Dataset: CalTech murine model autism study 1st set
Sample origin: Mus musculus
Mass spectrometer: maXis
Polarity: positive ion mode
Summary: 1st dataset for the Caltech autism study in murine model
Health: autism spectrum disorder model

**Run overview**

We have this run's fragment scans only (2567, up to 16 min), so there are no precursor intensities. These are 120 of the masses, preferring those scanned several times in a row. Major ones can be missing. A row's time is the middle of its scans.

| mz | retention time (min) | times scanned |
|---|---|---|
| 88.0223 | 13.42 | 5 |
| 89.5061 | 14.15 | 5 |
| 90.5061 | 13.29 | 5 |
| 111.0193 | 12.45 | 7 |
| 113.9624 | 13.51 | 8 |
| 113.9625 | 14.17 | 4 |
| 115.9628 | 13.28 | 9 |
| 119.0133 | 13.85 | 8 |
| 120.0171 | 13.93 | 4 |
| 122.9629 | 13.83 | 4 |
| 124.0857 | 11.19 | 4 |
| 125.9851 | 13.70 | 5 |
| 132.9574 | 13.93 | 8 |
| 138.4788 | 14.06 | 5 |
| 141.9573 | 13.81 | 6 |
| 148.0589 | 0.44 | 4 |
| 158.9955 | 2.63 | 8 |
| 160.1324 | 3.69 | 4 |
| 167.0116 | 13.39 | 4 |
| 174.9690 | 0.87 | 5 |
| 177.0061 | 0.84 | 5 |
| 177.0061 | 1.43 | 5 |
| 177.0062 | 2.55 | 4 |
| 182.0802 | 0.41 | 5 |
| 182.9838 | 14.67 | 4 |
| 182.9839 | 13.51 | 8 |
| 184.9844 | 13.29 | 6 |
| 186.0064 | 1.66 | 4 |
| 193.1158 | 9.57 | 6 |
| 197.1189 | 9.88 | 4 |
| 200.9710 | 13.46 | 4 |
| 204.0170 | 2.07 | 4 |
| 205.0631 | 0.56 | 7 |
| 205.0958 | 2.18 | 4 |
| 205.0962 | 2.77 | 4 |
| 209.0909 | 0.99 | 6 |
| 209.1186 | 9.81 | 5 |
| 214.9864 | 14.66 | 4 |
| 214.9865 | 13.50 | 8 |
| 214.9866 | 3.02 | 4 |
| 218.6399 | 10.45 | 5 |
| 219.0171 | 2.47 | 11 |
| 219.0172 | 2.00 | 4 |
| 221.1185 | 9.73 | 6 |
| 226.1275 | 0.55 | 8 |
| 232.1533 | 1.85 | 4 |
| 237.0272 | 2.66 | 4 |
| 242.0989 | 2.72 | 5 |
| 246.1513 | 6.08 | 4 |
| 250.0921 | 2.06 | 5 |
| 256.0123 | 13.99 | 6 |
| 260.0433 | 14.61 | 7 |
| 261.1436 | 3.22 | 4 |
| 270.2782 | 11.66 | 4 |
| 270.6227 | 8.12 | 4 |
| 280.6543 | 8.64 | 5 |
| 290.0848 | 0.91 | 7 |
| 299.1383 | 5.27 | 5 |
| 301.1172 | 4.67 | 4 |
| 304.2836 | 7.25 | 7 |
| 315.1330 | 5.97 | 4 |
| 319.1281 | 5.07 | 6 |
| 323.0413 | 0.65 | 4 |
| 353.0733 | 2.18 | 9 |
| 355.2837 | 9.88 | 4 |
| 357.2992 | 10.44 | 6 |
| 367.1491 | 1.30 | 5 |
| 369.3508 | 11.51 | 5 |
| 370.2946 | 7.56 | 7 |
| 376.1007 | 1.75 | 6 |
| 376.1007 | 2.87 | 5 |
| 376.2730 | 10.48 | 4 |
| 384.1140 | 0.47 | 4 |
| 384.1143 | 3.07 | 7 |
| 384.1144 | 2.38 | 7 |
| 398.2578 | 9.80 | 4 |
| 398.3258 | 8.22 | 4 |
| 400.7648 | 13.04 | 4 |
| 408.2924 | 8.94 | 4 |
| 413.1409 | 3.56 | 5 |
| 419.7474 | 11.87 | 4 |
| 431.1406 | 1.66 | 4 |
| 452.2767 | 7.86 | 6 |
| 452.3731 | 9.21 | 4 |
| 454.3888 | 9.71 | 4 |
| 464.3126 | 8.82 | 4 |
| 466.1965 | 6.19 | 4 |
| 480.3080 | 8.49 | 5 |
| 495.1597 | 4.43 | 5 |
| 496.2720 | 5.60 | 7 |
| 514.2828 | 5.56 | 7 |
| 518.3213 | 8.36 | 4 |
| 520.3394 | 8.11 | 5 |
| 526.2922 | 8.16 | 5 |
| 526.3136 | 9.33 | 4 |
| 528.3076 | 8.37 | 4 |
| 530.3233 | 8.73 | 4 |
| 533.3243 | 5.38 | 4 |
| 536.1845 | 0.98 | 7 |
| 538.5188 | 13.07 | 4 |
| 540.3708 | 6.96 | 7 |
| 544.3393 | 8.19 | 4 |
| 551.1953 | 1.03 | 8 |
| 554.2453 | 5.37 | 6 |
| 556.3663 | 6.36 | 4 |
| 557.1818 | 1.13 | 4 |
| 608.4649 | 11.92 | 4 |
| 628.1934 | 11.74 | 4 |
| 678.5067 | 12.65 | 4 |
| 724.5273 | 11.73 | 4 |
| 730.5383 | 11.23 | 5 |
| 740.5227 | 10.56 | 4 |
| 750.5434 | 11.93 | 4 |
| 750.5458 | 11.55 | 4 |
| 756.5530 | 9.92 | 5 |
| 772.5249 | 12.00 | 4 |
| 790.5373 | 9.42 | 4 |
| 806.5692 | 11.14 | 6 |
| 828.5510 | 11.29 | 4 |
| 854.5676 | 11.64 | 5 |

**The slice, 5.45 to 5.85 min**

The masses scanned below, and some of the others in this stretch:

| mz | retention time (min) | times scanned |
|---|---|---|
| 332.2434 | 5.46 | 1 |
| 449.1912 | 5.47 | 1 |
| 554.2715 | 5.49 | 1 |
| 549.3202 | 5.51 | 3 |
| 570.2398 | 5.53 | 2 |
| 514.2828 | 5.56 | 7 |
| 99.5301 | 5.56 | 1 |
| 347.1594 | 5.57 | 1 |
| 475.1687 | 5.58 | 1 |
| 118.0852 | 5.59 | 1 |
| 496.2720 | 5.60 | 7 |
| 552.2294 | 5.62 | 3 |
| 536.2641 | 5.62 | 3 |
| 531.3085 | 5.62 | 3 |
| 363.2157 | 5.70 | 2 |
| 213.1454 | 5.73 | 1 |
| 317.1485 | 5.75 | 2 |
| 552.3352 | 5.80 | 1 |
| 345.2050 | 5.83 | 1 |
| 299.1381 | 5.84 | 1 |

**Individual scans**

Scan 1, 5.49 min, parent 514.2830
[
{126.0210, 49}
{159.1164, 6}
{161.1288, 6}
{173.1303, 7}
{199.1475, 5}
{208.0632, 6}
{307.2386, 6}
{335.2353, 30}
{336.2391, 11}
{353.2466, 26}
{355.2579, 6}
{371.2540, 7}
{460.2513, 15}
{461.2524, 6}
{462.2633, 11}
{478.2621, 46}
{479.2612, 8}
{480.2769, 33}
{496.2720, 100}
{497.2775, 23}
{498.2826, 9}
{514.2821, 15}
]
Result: The ion is C26H44NO7S+. (p = 0.99). Likely class: Steroids and steroid derivatives.
Peak formulas, by exact mass:
- 126.0210: C2H8NO3S+
- 159.1164: C12H15+
- 173.1303: C13H17+
- 199.1475: C15H19+
- 208.0632: C7H14NO4S+
- 307.2386: C23H31+
- 335.2353: C24H31O+
- 371.2540: C24H35O3+
- 460.2513: C26H38NO4S+ loss of 3 H2O
- 478.2621: C26H40NO5S+ loss of 2 H2O
- 496.2720: C26H42NO6S+ loss of H2O
- 514.2821: C26H44NO7S+ precursor

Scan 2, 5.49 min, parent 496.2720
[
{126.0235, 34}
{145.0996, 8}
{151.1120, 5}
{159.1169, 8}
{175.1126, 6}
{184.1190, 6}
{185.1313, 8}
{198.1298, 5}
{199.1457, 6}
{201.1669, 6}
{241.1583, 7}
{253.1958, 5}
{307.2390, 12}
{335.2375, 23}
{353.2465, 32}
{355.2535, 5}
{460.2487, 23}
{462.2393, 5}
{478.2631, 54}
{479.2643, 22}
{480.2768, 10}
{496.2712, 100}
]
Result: The ion is C26H42NO6S+. (p = 0.97). Likely class: Steroids and steroid derivatives.
Peak formulas, by exact mass:
- 145.0996: C11H13+
- 159.1169: C12H15+
- 185.1313: C14H17+
- 198.1298: C11H20NS+
- 199.1457: C15H19+
- 201.1669: C12H25S+
- 241.1583: C17H21O+
- 253.1958: C16H29S+
- 307.2390: C23H31+
- 335.2375: C21H35OS+ loss of C5H7NO5
- 460.2487: C26H38NO4S+ loss of 2 H2O
- 496.2712: C26H42NO6S+ precursor
Structure candidates for C26H41NO6S [M+H]+, most likely first:
- CC(CCC(=O)NCCS(=O)(=O)O)C1CCC2C3CCC4CC(=O)CCC4(C)C3=CC(O)C12C (in silico) 9%
- CC(CCC(=O)NCCS(=O)(=O)O)C1CCC2C3=C(C(=O)CC21C)C1(C)CCC(O)CC1CC3 (in silico) 3%
- not listed 88%

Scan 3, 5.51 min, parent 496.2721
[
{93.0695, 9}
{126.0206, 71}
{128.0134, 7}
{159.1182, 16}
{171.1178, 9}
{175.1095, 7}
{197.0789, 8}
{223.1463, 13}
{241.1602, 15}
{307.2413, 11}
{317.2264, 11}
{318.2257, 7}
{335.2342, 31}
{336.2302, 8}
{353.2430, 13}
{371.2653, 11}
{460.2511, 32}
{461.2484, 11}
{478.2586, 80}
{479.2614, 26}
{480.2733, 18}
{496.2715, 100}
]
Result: The ion is C26H42NO6S+. (p = 0.98). Likely class: Steroids and steroid derivatives.
Peak formulas, by exact mass:
- 93.0695: C7H9+
- 126.0206: C2H8NO3S+
- 159.1182: C9H19S+
- 175.1095: C12H15O+
- 197.0789: C10H13O4+
- 223.1463: C17H19+
- 241.1602: C14H25OS+
- 318.2257: C16H32NO5+ loss of C10H10OS
- 335.2342: C24H31O+
- 336.2302: C23H30NO+
- 353.2430: C24H33O2+
- 460.2511: C26H38NO4S+ loss of 2 H2O
- 478.2586: C26H40NO5S+ loss of H2O
- 496.2715: C26H42NO6S+ precursor

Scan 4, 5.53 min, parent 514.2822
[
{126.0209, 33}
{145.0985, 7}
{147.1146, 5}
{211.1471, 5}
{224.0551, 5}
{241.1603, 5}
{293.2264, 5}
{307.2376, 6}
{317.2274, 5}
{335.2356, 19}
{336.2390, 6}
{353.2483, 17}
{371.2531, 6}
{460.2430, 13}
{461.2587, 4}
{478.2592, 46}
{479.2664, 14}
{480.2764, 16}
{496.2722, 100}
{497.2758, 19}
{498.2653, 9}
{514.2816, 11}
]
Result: C26H44NO7S+; most likely C26H43NO7S as [M+H]+. No structure assigned. (p = 0.84). Likely class: Steroids and steroid derivatives.
Peak formulas, by exact mass:
- 126.0209: C2H8NO3S+
- 211.1471: C16H19+
- 224.0551: C10H10NO5+
- 241.1603: C14H25OS+
- 293.2264: C19H33S+
- 317.2274: C21H33S+ loss of C5H11NO7
- 335.2356: C24H31O+
- 353.2483: C21H37O2S+ loss of C5H7NO5
- 371.2531: C24H35O3+
- 460.2430: C23H40O7S+•
- 478.2592: C26H40NO5S+ loss of 2 H2O
- 479.2664: C26H41NO5S+•
- 496.2722: C26H42NO6S+ loss of H2O
- 514.2816: C26H44NO7S+ precursor
Structure candidates for C26H43NO7S [M+H]+, most likely first:
- CC(CCC(=O)NCCS(=O)(=O)O)C1CCC2C3C(=O)C(O)C4CC(O)CCC4(C)C3CCC12C (in silico) 11%
- 7-oxo-taurodeoxycholate, CC(CCC(=O)NCCS(=O)(=O)O)C1CCC2C3C(=O)CC4CC(O)CCC4(C)C3CC(O)C12C 9%
- not listed 80%

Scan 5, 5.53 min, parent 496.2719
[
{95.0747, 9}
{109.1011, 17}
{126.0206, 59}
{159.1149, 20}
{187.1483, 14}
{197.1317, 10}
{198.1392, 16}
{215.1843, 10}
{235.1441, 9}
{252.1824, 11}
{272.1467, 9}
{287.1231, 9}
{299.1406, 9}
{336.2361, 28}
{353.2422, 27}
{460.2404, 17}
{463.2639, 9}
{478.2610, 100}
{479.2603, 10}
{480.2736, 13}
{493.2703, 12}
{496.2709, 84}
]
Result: Comes out with scan 4, and together they fit one molecule, C26H43NO7S, as [M+H]+ there and [M+H-H2O]+ here. That would make the ion C26H42NO6S+.
Peak formulas, by exact mass:
- 109.1011: C8H13+
- 126.0206: C2H8NO3S+
- 159.1149: C12H15+
- 197.1317: C15H17+
- 198.1392: C15H18+•
- 336.2361: C16H34NO6+ loss of C10H8S
- 478.2610: C26H40NO5S+ loss of H2O
- 496.2709: C26H42NO6S+ precursor

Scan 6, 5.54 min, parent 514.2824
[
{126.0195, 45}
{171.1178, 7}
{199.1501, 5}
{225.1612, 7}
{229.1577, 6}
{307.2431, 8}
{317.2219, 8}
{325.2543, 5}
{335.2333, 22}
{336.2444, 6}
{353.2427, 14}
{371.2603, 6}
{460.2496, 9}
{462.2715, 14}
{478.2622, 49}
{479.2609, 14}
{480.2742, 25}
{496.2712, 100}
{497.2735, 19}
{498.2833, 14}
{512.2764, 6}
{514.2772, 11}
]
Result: C26H44NO7S+; most likely C26H43NO7S as [M+H]+. No structure assigned. (p = 0.82). Likely class: Steroids and steroid derivatives.
Peak formulas, by exact mass:
- 199.1501: C12H23S+
- 225.1612: C17H21+
- 229.1577: C16H21O+
- 307.2431: C20H35S+
- 325.2543: C20H37OS+ loss of C6H7NO6
- 335.2333: C24H31O+
- 353.2427: C24H33O2+
- 371.2603: C21H39O3S+ loss of C5H5NO4
- 460.2496: C26H38NO4S+ loss of 3 H2O
- 478.2622: C26H40NO5S+ loss of 2 H2O
- 496.2712: C26H42NO6S+ loss of H2O
- 514.2772: C26H44NO7S+ precursor
Structure candidates for C26H43NO7S [M+H]+, most likely first:
- CC(CCC(=O)NCCS(=O)(=O)O)C1CCC2C3C(=O)C(O)C4CC(O)CCC4(C)C3CCC12C (in silico) 11%
- 7-oxo-taurodeoxycholate, CC(CCC(=O)NCCS(=O)(=O)O)C1CCC2C3C(=O)CC4CC(O)CCC4(C)C3CC(O)C12C 9%
- not listed 80%

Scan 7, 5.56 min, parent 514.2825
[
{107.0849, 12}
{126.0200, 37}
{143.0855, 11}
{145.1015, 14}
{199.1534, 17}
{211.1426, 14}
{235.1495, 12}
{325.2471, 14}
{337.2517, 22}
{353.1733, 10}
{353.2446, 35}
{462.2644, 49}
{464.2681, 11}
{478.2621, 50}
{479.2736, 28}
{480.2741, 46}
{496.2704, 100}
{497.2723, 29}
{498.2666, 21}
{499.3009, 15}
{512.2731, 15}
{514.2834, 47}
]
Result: Best ion formula, uncertain: C26H44NO7S+. (p = 0.56).
Peak formulas, by exact mass:
- 107.0849: C8H11+
- 126.0200: C2H8NO3S+
- 143.0855: C11H11+
- 235.1495: C15H23S+
- 353.1733: C19H29O4S+ loss of C7H15NO3
- 353.2446: C24H33O2+
- 478.2621: C26H40NO5S+ loss of 2 H2O
- 496.2704: C26H42NO6S+ loss of H2O
- 514.2834: C26H44NO7S+ precursor

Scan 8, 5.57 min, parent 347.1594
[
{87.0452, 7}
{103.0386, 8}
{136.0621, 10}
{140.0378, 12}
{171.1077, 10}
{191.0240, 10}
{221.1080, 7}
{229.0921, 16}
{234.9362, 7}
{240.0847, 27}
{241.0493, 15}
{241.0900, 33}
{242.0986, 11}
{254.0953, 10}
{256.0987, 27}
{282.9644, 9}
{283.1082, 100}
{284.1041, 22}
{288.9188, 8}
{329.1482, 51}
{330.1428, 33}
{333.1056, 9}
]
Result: Best ion formula, uncertain: C18H23N2O5+.

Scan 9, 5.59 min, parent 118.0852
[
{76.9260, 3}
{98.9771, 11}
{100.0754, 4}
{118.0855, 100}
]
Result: Best ion formula, uncertain: C5H12NO2+.

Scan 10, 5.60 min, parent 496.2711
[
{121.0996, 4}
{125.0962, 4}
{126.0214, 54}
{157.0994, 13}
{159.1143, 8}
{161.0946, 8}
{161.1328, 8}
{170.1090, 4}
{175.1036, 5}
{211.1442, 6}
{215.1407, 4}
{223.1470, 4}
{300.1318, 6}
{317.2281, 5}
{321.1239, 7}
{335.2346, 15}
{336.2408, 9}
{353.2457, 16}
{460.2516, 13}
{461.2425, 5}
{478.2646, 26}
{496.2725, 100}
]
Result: Elutes with scan 4, and together they fit one molecule, C26H43NO7S, as [M+H]+ there and [M+H-H2O]+ here. The ion is then C26H42NO6S+.
Peak formulas, by exact mass:
- 121.0996: C9H13+
- 125.0962: C8H13O+
- 126.0214: C2H8NO3S+
- 157.0994: C12H13+
- 161.0946: C11H13O+
- 215.1407: C15H19O+
- 223.1470: C17H19+
- 335.2346: C24H31O+
- 336.2408: C24H32O+•
- 353.2457: C24H33O2+
- 460.2516: C26H38NO4S+ loss of 2 H2O
- 496.2725: C26H42NO6S+ precursor

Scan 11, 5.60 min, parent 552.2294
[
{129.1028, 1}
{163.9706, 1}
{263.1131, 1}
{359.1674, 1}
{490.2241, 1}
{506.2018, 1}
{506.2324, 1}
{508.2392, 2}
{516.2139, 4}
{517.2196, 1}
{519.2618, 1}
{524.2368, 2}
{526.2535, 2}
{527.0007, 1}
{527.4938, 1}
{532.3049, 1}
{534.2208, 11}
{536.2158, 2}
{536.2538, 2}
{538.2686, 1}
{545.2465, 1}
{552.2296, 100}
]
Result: Formula candidates: C25H40NNaO9P+, score 0.53. Top candidate: [M+Na]+ of C25H40NO9P. If C25H40NNaO9P+: peaks explained: 534.2208 C25H38NNaO8P+, 524.2368 C24H40NNaO8P+, 508.2392 C24H40NNaO7P+, 163.9706 CH4NNaO5P+. Mass differences fit CO2 to 508.2392.

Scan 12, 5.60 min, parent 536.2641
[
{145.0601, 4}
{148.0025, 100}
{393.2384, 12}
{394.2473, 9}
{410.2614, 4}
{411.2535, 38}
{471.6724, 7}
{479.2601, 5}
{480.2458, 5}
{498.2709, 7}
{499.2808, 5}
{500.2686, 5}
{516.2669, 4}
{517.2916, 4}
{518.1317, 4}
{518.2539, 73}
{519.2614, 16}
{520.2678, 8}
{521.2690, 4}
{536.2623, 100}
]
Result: Comes out with scan 4, and together they fit one molecule, C26H43NO7S, as [M+H]+ there and [M+Na]+ here. [M+Na]+ of C26H43NO7S; a weak lead is CC(CCC(=O)NCCS(=O)(=O)O)C1CCC2C3C(O)CC4CC(O)CCC4(C)C3CC(=O)C12C or something close to it. (p = 0.60). Likely class: Steroids and steroid derivatives.
Peak formulas, by exact mass:
- 518.2539: C26H41NNaO6S+ loss of H2O
- 519.2614: C26H42NNaO6S+•
- 536.2623: C26H43NNaO7S+ precursor

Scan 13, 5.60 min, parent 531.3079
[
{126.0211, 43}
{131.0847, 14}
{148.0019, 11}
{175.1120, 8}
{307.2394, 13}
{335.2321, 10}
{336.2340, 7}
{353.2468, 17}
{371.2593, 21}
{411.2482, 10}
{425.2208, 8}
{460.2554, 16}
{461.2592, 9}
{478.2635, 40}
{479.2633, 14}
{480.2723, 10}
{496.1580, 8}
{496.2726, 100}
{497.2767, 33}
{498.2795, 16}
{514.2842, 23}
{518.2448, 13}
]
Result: Comes out with scan 12, and the two masses fit one molecule, C26H43NO7S, as [M+Na]+ there and [M+NH4]+ here. So this ion is probably C26H47N2O7S+.
Peak formulas, by exact mass:
- 126.0211: C2H8NO3S+
- 131.0847: C10H11+
- 371.2593: C21H39O3S+ loss of C5H8N2O4
- 460.2554: C22H40N2O6S+•
- 496.2726: C26H42NO6S+ loss of H2O + NH3
Structure candidates for C26H43NO7S [M+NH4]+, most likely first:
- 7-oxo-taurodeoxycholate, CC(CCC(=O)NCCS(=O)(=O)O)C1CCC2C3C(=O)CC4CC(O)CCC4(C)C3CC(O)C12C 32%
- not listed 68%

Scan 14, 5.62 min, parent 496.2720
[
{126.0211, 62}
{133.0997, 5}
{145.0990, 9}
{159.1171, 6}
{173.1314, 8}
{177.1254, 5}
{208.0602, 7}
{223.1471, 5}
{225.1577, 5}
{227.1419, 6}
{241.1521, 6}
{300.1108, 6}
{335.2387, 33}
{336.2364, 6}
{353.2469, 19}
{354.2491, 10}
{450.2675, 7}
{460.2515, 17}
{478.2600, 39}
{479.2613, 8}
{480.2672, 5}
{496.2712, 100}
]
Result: Elutes with scan 4, and together they fit one molecule, C26H43NO7S, as [M+H]+ there and [M+H-H2O]+ here. So this ion is probably C26H42NO6S+.
Peak formulas, by exact mass:
- 126.0211: C2H8NO3S+
- 133.0997: C10H13+
- 173.1314: C13H17+
- 177.1254: C12H17O+
- 208.0602: C10H10NO4+
- 223.1471: C17H19+
- 227.1419: C16H19O+
- 336.2364: C16H34NO6+ loss of C10H8S
- 460.2515: C26H38NO4S+ loss of 2 H2O
- 478.2600: C26H40NO5S+ loss of H2O
- 496.2712: C26H42NO6S+ precursor

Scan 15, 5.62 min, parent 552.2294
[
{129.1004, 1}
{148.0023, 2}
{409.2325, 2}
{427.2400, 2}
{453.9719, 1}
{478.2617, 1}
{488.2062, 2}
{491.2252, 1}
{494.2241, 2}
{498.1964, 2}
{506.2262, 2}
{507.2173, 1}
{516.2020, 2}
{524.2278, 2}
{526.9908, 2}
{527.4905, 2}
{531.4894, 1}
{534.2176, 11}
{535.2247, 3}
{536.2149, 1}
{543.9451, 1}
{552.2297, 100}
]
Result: Mass differences fit H2O to 534.2176, 3 H2O to 498.1964.

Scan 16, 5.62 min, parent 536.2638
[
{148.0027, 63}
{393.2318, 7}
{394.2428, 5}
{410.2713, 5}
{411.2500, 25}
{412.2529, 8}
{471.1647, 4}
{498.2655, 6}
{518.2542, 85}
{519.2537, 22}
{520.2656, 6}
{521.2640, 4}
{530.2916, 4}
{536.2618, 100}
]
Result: Elutes with scan 4, and together they fit one molecule, C26H43NO7S, as [M+H]+ there and [M+Na]+ here. [M+Na]+ of C26H43NO7S; a weak lead is CC(CCC(=O)NCCS(=O)(=O)O)C1CCC2C3C(O)CC4CC(O)CCC4(C)C3CC(=O)C12C or something close to it. (p = 0.60). Likely class: Steroids and steroid derivatives.
Peak formulas, by exact mass:
- 410.2713: C23H40NO3S+ loss of C3H3NaO4
- 518.2542: C26H41NNaO6S+ loss of H2O
- 536.2618: C26H43NNaO7S+ precursor

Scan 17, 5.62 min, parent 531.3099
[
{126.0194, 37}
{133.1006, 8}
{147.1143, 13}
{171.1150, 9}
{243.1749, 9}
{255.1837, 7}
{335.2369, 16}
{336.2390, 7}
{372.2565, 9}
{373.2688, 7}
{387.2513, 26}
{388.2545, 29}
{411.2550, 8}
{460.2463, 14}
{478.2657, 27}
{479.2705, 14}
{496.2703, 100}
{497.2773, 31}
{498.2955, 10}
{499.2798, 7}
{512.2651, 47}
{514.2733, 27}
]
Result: Elutes with scan 12, and the two masses fit one molecule, C26H43NO7S, as [M+Na]+ there and [M+NH4]+ here. That would make the ion C26H47N2O7S+.
Peak formulas, by exact mass:
- 133.1006: C10H13+
- 171.1150: C13H15+
- 243.1749: C14H27OS+
- 255.1837: C17H23N2+
- 411.2550: C23H39O4S+ loss of C3H8N2O3
- 496.2703: C26H42NO6S+ loss of H2O + NH3
- 497.2773: C26H43NO6S+•
Structure candidates for C26H43NO7S [M+NH4]+, most likely first:
- 7-oxo-taurodeoxycholate, CC(CCC(=O)NCCS(=O)(=O)O)C1CCC2C3C(=O)CC4CC(O)CCC4(C)C3CC(O)C12C 22%
- not listed 78%

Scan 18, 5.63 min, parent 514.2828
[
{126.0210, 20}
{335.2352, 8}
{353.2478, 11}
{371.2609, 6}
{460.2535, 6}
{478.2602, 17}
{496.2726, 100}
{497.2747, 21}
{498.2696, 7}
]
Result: Comes out with scan 12, and together they fit one molecule, C26H43NO7S, as [M+Na]+ there and [M+H]+ here. So this ion is probably C26H44NO7S+.
Peak formulas, by exact mass:
- 126.0210: C2H8NO3S+
- 335.2352: C24H31O+
- 371.2609: C21H39O3S+ loss of C5H5NO4
- 478.2602: C26H40NO5S+ loss of 2 H2O
- 496.2726: C26H42NO6S+ loss of H2O
Structure candidates for C26H43NO7S [M+H]+, most likely first:
- CC(CCC(=O)NCCS(=O)(=O)O)C1CCC2C3C(=O)C(O)C4CC(O)CCC4(C)C3CCC12C (in silico) 11%
- 7-oxo-taurodeoxycholate, CC(CCC(=O)NCCS(=O)(=O)O)C1CCC2C3C(=O)CC4CC(O)CCC4(C)C3CC(O)C12C 9%
- not listed 80%

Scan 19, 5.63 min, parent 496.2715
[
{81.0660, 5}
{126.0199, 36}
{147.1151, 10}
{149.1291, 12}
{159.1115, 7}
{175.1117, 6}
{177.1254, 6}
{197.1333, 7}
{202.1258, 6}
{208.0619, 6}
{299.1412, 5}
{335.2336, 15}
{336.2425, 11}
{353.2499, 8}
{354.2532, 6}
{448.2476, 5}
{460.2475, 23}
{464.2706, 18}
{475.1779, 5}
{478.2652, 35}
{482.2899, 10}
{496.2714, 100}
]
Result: Appears at about the same time as scan 4, and the two masses fit one molecule, C26H43NO7S, as [M+H]+ there and [M+H-H2O]+ here. That would make the ion C26H42NO6S+.

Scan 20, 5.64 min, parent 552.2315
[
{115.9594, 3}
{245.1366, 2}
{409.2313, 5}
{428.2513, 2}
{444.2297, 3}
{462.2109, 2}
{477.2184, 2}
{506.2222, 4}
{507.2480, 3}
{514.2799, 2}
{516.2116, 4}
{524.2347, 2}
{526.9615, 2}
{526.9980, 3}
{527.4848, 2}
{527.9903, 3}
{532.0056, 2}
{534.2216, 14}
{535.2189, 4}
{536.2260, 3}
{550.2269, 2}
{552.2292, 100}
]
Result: Mass differences fit H2O to 534.2216, CO to 524.2347, CH2O2 to 506.2222.

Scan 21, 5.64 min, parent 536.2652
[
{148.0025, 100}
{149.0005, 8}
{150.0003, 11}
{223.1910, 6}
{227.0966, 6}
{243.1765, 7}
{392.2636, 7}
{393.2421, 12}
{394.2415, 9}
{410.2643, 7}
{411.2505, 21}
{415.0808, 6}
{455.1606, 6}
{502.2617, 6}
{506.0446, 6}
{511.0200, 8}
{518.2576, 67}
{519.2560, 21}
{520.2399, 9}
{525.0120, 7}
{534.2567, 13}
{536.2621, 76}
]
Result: Comes out with scan 4, and together they fit one molecule, C26H43NO7S, as [M+H]+ there and [M+Na]+ here. So this ion is probably C26H43NNaO7S+.
Peak formulas, by exact mass:
- 243.1765: C14H27OS+
- 392.2636: C19H38NO7+ loss of C7H5NaS
- 519.2560: C26H42NNaO6S+•
- 536.2621: C26H43NNaO7S+ precursor

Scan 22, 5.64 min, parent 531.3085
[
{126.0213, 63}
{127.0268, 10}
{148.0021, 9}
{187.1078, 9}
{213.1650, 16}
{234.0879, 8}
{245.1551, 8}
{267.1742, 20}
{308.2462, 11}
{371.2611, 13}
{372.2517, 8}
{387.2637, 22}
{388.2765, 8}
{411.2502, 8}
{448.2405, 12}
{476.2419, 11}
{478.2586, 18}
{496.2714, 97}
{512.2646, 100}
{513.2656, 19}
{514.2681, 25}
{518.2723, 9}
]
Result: Appears at about the same time as scan 12, and the two masses fit one molecule, C26H43NO7S, as [M+Na]+ there and [M+NH4]+ here. So this ion is probably C26H47N2O7S+.
Peak formulas, by exact mass:
- 126.0213: C2H8NO3S+
- 187.1078: C8H15N2O3+
- 213.1650: C13H25S+
- 245.1551: C13H25O2S+
- 308.2462: C23H32+•
- 411.2502: C18H39N2O6S+ loss of C8H8O
- 478.2586: C26H40NO5S+ loss of 2 H2O + NH3
- 496.2714: C26H42NO6S+ loss of H2O + NH3
Structure candidates for C26H43NO7S [M+NH4]+, most likely first:
- 7-oxo-taurodeoxycholate, CC(CCC(=O)NCCS(=O)(=O)O)C1CCC2C3C(=O)CC4CC(O)CCC4(C)C3CC(O)C12C 16%
- not listed 84%

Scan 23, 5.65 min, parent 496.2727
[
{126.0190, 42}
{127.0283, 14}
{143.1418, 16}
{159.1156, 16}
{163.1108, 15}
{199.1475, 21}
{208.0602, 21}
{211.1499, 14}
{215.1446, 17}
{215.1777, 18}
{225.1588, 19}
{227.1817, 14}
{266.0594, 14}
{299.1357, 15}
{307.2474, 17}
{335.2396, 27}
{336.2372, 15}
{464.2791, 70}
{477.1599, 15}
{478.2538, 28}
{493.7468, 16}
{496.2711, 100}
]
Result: Elutes with scan 4, and the two masses fit one molecule, C26H43NO7S, as [M+H]+ there and [M+H-H2O]+ here. The ion is then C26H42NO6S+.
Peak formulas, by exact mass:
- 143.1418: C9H19O+
- 159.1156: C12H15+
- 163.1108: C11H15O+
- 199.1475: C15H19+
- 208.0602: C10H10NO4+
- 211.1499: C13H23S+
- 215.1446: C12H23OS+
- 215.1777: C16H23+
- 227.1817: C14H27S+
- 307.2474: C16H35O5+ loss of C10H7NOS
- 336.2372: C16H34NO6+ loss of C10H8S
- 496.2711: C26H42NO6S+ precursor

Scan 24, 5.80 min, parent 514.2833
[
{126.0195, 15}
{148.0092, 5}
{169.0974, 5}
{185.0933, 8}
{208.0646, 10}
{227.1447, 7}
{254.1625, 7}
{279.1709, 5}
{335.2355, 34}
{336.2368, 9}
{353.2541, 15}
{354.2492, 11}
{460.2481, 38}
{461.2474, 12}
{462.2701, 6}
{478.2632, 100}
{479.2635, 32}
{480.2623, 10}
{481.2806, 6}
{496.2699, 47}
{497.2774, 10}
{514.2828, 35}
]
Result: Appears at about the same time as scan 12, and together they fit one molecule, C26H43NO7S, as [M+Na]+ there and [M+H]+ here. That would make the ion C26H44NO7S+.
Peak formulas, by exact mass:
- 227.1447: C13H23OS+
- 279.1709: C20H23O+
- 335.2355: C24H31O+
- 353.2541: C20H35NO4+•
- 460.2481: C26H38NO4S+ loss of 3 H2O
- 479.2635: C26H41NO5S+•
- 496.2699: C26H42NO6S+ loss of H2O
- 514.2828: C26H44NO7S+ precursor
Structure candidates for C26H43NO7S [M+H]+, most likely first:
- 7-oxo-taurodeoxycholate, CC(CCC(=O)NCCS(=O)(=O)O)C1CCC2C3C(=O)CC4CC(O)CCC4(C)C3CC(O)C12C 24%
- not listed 76%

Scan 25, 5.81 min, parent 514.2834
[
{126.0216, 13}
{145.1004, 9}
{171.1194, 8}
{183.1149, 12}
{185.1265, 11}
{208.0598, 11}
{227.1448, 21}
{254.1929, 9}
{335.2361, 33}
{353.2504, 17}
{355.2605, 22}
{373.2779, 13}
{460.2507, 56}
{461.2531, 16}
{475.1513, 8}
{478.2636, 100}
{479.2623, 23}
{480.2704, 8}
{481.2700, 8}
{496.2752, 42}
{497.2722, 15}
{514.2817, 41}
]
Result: This mass peaks at the same time as that of scan 12, and together they fit one molecule, C26H43NO7S, as [M+Na]+ there and [M+H]+ here. That would make the ion C26H44NO7S+.

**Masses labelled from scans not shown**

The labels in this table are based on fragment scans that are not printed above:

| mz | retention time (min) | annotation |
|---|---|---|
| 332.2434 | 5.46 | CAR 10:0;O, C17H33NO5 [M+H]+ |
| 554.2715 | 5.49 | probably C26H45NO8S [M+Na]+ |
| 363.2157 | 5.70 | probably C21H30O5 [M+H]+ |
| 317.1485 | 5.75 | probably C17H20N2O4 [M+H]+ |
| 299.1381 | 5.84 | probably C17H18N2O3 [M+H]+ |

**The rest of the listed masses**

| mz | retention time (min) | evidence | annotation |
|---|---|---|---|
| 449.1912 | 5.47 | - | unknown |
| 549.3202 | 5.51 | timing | probably [M+NH4]+ of the molecule that gives 554.2715 (C26H45NO8S) |
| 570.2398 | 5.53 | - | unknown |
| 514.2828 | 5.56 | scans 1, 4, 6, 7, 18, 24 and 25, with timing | probably [M+H]+ of the molecule that gives 536.2641 (C26H43NO7S) |
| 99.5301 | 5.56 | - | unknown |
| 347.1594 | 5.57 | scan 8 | tentatively C18H23N2O5+ |
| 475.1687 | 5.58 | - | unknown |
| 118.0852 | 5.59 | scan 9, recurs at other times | tentatively C5H12NO2+ (perhaps background, or a peak's tail) |
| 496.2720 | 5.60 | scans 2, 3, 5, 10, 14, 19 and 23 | C26H42NO6S+ |
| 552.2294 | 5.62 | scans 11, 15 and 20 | unknown |
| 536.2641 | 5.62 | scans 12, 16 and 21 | tentatively CC(CCC(=O)NCCS(=O)(=O)O)C1CCC2C3C(O)CC4CC(O)CCC4(C)C3CC(=O)C12C or an isomer, C26H43NO7S [M+Na]+ |
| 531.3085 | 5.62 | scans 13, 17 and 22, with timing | probably [M+NH4]+ of the molecule that gives 536.2641 (C26H43NO7S) |
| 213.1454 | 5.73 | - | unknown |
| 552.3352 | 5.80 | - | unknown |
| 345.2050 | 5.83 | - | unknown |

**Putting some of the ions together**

- At 5.49 min, 2 masses probably come from one molecule, C26H45NO8S: 554.2715 [M+Na]+ and 549.3202 [M+NH4]+.
- At 5.62 min, 3 masses probably come from one molecule, tentatively CC(CCC(=O)NCCS(=O)(=O)O)C1CCC2C3C(O)CC4CC(O)CCC4(C)C3CC(=O)C12C or an isomer (C26H43NO7S): 536.2641 [M+Na]+, 514.2828 [M+H]+ and 531.3085 [M+NH4]+.